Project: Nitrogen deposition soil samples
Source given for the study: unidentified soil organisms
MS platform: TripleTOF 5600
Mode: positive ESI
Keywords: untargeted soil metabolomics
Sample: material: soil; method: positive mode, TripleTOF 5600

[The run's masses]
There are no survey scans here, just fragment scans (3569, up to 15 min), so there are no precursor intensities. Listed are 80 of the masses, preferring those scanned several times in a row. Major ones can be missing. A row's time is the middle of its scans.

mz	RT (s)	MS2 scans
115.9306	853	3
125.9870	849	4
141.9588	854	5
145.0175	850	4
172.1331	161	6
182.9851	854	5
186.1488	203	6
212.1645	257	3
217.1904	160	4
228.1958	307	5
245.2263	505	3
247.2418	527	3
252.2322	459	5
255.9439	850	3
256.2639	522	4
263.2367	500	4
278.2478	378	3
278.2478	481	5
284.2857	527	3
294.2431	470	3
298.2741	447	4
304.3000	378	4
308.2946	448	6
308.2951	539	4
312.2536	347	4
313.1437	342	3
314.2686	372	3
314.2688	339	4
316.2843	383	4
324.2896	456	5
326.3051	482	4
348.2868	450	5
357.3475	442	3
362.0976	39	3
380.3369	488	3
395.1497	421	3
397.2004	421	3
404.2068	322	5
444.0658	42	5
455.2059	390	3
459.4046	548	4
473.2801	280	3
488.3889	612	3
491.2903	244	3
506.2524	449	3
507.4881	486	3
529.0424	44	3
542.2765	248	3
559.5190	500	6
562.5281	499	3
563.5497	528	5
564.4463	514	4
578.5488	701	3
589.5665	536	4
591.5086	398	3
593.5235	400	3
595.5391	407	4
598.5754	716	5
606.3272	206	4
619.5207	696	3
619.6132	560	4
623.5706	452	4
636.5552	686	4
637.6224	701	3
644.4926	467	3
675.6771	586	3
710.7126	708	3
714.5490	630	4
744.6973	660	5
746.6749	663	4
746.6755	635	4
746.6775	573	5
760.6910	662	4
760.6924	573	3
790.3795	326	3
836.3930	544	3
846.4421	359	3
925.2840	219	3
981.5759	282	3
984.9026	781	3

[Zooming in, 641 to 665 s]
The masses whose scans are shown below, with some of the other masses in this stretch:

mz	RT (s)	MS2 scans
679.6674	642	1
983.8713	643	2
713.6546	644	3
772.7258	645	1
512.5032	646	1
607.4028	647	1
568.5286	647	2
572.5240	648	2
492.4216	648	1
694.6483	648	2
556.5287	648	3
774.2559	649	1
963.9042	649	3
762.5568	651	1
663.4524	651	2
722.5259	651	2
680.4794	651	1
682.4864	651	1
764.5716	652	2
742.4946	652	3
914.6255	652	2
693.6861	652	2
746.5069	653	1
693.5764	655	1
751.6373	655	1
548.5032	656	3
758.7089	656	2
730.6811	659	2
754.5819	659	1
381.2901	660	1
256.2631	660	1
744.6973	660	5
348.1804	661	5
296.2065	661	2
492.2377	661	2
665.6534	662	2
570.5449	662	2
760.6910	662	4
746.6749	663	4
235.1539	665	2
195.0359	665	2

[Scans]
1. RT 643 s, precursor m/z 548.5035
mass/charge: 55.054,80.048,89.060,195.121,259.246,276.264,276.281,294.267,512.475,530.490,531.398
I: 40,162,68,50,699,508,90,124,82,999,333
A weak lead: Cer 35:3;O2, C35H65NO3, [M+H]+.

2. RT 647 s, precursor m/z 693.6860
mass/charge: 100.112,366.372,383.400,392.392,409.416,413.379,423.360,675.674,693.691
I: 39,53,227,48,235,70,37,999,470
Likely formula C44H88N2O3 ([M+H]+, ion C44H89N2O3+).
Assigned peaks:
366.372: C24H48NO+
383.400: C24H51N2O+
409.416: C26H53N2O+
675.674: C44H87N2O2+ (H2O lost)
693.691: C44H89N2O3+ precursor

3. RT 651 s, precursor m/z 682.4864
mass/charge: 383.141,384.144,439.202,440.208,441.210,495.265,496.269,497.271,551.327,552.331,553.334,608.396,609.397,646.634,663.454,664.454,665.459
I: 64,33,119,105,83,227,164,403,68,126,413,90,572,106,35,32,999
Tentative composition C42H67NO4P+. What was isolated is the M+2 isotope of that ion.

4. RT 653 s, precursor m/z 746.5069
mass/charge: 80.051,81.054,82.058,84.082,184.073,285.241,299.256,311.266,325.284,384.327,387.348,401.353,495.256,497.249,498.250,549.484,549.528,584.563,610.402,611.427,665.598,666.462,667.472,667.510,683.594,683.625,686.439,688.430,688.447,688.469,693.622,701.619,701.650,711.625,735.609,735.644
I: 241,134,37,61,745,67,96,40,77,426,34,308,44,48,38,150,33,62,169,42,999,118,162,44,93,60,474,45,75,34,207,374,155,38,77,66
Fragments with one fitting formula: 84.082 C5H10N+, 80.051 C5H6N+.

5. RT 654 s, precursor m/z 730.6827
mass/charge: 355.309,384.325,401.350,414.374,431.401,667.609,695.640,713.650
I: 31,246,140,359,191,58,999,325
Neutral losses: NH3 to 713.650, H2O + NH3 to 695.640.

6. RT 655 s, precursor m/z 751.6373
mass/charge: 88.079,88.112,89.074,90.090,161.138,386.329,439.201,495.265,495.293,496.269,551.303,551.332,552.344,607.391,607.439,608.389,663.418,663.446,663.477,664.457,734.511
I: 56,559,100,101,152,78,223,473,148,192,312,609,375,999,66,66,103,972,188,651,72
Fragments with one fitting formula: 90.090 C4H12NO+, 88.112 C5H14N+.

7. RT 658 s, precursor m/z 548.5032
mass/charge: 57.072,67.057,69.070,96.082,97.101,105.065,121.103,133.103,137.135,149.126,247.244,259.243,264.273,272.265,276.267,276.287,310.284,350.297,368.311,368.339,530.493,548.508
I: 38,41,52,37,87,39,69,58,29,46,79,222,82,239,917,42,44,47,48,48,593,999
Likely formula C35H65NO3 ([M+H]+, ion C35H66NO3+).
Assigned peaks:
69.070: C5H9+
97.101: C7H13+
133.103: C10H13+
247.244: C18H31+
259.243: C19H31+
276.267: C19H34N+
530.493: C35H64NO2+ (H2O lost)
548.508: C35H66NO3+ precursor

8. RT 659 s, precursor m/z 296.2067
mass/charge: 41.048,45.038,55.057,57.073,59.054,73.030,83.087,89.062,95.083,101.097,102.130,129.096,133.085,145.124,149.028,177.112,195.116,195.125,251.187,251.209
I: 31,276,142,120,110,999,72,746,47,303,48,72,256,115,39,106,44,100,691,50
Fragments with one fitting formula: 83.087 C6H11+, 73.030 C3H5O2+.

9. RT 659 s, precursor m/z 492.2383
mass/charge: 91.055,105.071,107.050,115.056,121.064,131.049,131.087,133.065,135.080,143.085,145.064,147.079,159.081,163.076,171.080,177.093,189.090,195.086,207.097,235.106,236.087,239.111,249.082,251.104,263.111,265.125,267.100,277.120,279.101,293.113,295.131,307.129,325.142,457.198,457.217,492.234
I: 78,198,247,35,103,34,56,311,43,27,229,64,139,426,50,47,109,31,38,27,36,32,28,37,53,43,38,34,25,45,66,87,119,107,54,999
Likely formula C29H30O6 ([M+NH4]+, ion C29H34NO6+).
Assigned peaks:
91.055: C7H7+
105.071: C8H9+
107.050: C7H7O+
121.064: C8H9O+
131.049: C9H7O+
131.087: C10H11+
133.065: C9H9O+
135.080: C9H11O+
143.085: C11H11+
145.064: C10H9O+
147.079: C10H11O+
159.081: C11H11O+
163.076: C10H11O2+
171.080: C12H11O+
189.090: C12H13O2+
195.086: C7H15O6+
251.104: C17H15O2+
267.100: C17H15O3+
277.120: C19H17O2+
279.101: C18H15O3+
295.131: C19H19O3+
307.129: C20H19O3+
325.142: C20H21O4+
457.198: C29H29O5+ (H2O + NH3 lost)
492.234: C29H34NO6+ precursor
Structure candidates for C29H30O6 [M+NH4]+, most likely first:
0.09 c1ccc(OCC2CO2)c(Cc2cccc(Cc3ccccc3OCC3CO3)c2OCC2CO2)c1
0.06 CC(c1ccc(OCC2CO2)cc1)(c1ccc(OCC2CO2)cc1)c1ccc(OCC2CO2)cc1
0.04 c1cc(OCC2CO2)ccc1Cc1ccc(Cc2ccc(OCC3CO3)cc2)c(OCC2CO2)c1
0.81 other

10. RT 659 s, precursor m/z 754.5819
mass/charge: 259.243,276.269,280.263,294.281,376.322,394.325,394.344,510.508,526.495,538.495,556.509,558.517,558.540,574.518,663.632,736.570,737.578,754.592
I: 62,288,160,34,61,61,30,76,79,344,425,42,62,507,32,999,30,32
Likely the lipid HexCer 37:3;O3 (C43H79NO9, [M+H]+). This scan alone may not settle the call.
Assigned peaks:
259.243: C19H31+
276.269: C19H34N+
280.263: C18H34NO+
376.322: C24H42NO2+
510.508: C36H64N+
526.495: C36H64NO+
556.509: C37H66NO2+
558.540: C34H72NO4+
574.518: C37H68NO3+
736.570: C43H78NO8+ (H2O lost)

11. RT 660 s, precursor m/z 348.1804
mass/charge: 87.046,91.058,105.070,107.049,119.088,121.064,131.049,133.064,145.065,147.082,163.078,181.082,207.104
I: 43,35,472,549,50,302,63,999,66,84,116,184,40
Likely formula C19H22O5 ([M+NH4]+, ion C19H26NO5+).
Assigned peaks:
105.070: C8H9+
107.049: C7H7O+
121.064: C8H9O+
131.049: C9H7O+
133.064: C9H9O+
145.065: C10H9O+
Structure candidates for C19H22O5 [M+NH4]+, most likely first:
0.13 OCC(O)COc1ccc(Cc2ccc(OCC3CO3)cc2)cc1
0.06 OCC(O)COc1ccccc1Cc1ccccc1OCC1CO1
0.05 OCC(O)COc1ccccc1Cc1ccc(OCC2CO2)cc1
0.76 other

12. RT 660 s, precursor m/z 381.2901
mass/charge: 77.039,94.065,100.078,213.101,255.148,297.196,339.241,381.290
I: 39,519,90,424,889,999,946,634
Tentatively 1,3-bis[2,6-di(propan-2-yl)phenyl]urea, CC(C)c1cccc(C(C)C)c1NC(=O)Nc1c(C(C)C)cccc1C(C)C or a related isomer (C25H36N2O, [M+H]+).
Assigned peaks:
94.065: C6H8N+
213.101: C13H13N2O+
255.148: C16H19N2O+
297.196: C19H25N2O+ (C6H12 lost)
339.241: C22H31N2O+ (C3H6 lost)
381.290: C25H37N2O+ precursor
Structure candidates for C25H36N2O [M+H]+, most likely first:
0.37 1,3-bis[2,6-di(propan-2-yl)phenyl]urea, CC(C)c1cccc(C(C)C)c1NC(=O)Nc1c(C(C)C)cccc1C(C)C
0.63 other

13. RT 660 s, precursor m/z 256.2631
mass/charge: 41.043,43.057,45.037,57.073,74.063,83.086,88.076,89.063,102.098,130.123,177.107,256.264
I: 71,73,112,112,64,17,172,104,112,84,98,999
Likely formula C16H33NO ([M+H]+, ion C16H34NO+).

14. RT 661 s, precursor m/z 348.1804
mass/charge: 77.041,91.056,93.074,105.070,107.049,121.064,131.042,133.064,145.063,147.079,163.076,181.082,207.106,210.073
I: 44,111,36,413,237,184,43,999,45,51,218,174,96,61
Likely formula C19H22O5 ([M+NH4]+, ion C19H26NO5+).
Assigned peaks:
105.070: C8H9+
107.049: C7H7O+
121.064: C8H9O+
133.064: C9H9O+
147.079: C10H11O+
163.076: C10H11O2+
Structure candidates for C19H22O5 [M+NH4]+, most likely first:
0.13 OCC(O)COc1ccc(Cc2ccc(OCC3CO3)cc2)cc1
0.06 OCC(O)COc1ccccc1Cc1ccccc1OCC1CO1
0.05 OCC(O)COc1ccccc1Cc1ccc(OCC2CO2)cc1
0.76 other

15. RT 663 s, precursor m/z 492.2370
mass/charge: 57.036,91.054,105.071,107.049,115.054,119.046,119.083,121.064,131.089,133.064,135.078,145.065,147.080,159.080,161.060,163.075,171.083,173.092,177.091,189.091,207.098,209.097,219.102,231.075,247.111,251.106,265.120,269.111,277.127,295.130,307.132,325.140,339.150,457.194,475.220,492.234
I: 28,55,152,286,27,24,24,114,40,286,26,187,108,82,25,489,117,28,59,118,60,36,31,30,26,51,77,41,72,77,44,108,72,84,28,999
Likely formula C29H30O6 ([M+NH4]+, ion C29H34NO6+).
Assigned peaks:
91.054: C7H7+
105.071: C8H9+
107.049: C7H7O+
115.054: C9H7+
121.064: C8H9O+
133.064: C9H9O+
145.065: C10H9O+
147.080: C10H11O+
159.080: C11H11O+
161.060: C10H9O2+
163.075: C10H11O2+
177.091: C11H13O2+
189.091: C12H13O2+
209.097: C15H13O+
219.102: C13H15O3+
247.111: C18H15O+
251.106: C17H15O2+
265.120: C18H17O2+
295.130: C19H19O3+
307.132: C20H19O3+
325.140: C20H21O4+
492.234: C29H34NO6+ precursor
Structure candidates for C29H30O6 [M+NH4]+, most likely first:
0.09 c1ccc(OCC2CO2)c(Cc2cccc(Cc3ccccc3OCC3CO3)c2OCC2CO2)c1
0.06 CC(c1ccc(OCC2CO2)cc1)(c1ccc(OCC2CO2)cc1)c1ccc(OCC2CO2)cc1
0.04 c1cc(OCC2CO2)ccc1Cc1ccc(Cc2ccc(OCC3CO3)cc2)c(OCC2CO2)c1
0.81 other

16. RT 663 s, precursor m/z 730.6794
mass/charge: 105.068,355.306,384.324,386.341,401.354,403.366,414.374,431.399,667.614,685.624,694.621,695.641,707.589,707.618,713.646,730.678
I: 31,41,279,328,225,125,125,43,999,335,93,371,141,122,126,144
Neutral losses: H2O + NH3 to 695.641, C2H7N to 685.624.

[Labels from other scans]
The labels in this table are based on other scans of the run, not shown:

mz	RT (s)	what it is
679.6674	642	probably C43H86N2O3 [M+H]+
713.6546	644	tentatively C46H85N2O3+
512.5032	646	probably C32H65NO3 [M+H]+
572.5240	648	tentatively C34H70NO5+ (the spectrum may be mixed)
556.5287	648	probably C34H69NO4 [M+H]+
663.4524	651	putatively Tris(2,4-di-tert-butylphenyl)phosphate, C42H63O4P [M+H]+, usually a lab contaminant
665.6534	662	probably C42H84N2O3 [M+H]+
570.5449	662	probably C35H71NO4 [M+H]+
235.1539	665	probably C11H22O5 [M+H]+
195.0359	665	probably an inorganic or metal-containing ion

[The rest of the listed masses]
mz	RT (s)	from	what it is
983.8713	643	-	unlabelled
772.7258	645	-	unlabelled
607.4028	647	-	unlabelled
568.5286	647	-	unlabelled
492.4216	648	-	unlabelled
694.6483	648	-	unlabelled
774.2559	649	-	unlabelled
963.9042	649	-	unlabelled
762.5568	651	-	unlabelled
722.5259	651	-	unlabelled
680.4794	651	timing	probably [M+NH4]+ of the molecule that gives 663.4524 (putatively Tris(2,4-di-tert-butylphenyl)phosphate), usually a lab contaminant
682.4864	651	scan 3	perhaps an isotope peak of C42H67NO4P+
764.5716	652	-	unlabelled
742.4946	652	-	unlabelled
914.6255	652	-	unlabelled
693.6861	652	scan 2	probably C44H88N2O3 [M+H]+
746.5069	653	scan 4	unlabelled
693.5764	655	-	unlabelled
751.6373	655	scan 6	unlabelled
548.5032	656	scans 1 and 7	tentatively Cer 35:3;O2, C35H65NO3 [M+H]+
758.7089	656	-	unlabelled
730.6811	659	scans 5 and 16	unlabelled
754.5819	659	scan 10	likely HexCer 37:3;O3, C43H79NO9 [M+H]+
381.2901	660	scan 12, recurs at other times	tentatively 1,3-bis[2,6-di(propan-2-yl)phenyl]urea or an isomer, C25H36N2O [M+H]+, usually a lab contaminant (perhaps background, or a peak's tail)
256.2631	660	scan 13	probably C16H33NO [M+H]+
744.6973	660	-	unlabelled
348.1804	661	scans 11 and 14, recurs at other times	probably C19H22O5 [M+NH4]+ (perhaps background, or a peak's tail)
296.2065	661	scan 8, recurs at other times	unlabelled (perhaps background, or a peak's tail)
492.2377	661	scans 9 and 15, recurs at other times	probably C29H30O6 [M+NH4]+ (perhaps background, or a peak's tail)
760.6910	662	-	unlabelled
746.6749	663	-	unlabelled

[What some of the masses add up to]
- At 651 s, 2 masses probably come from one molecule, putatively Tris(2,4-di-tert-butylphenyl)phosphate (C42H63O4P), usually a lab contaminant: 663.4524 [M+H]+ and 680.4794 [M+NH4]+.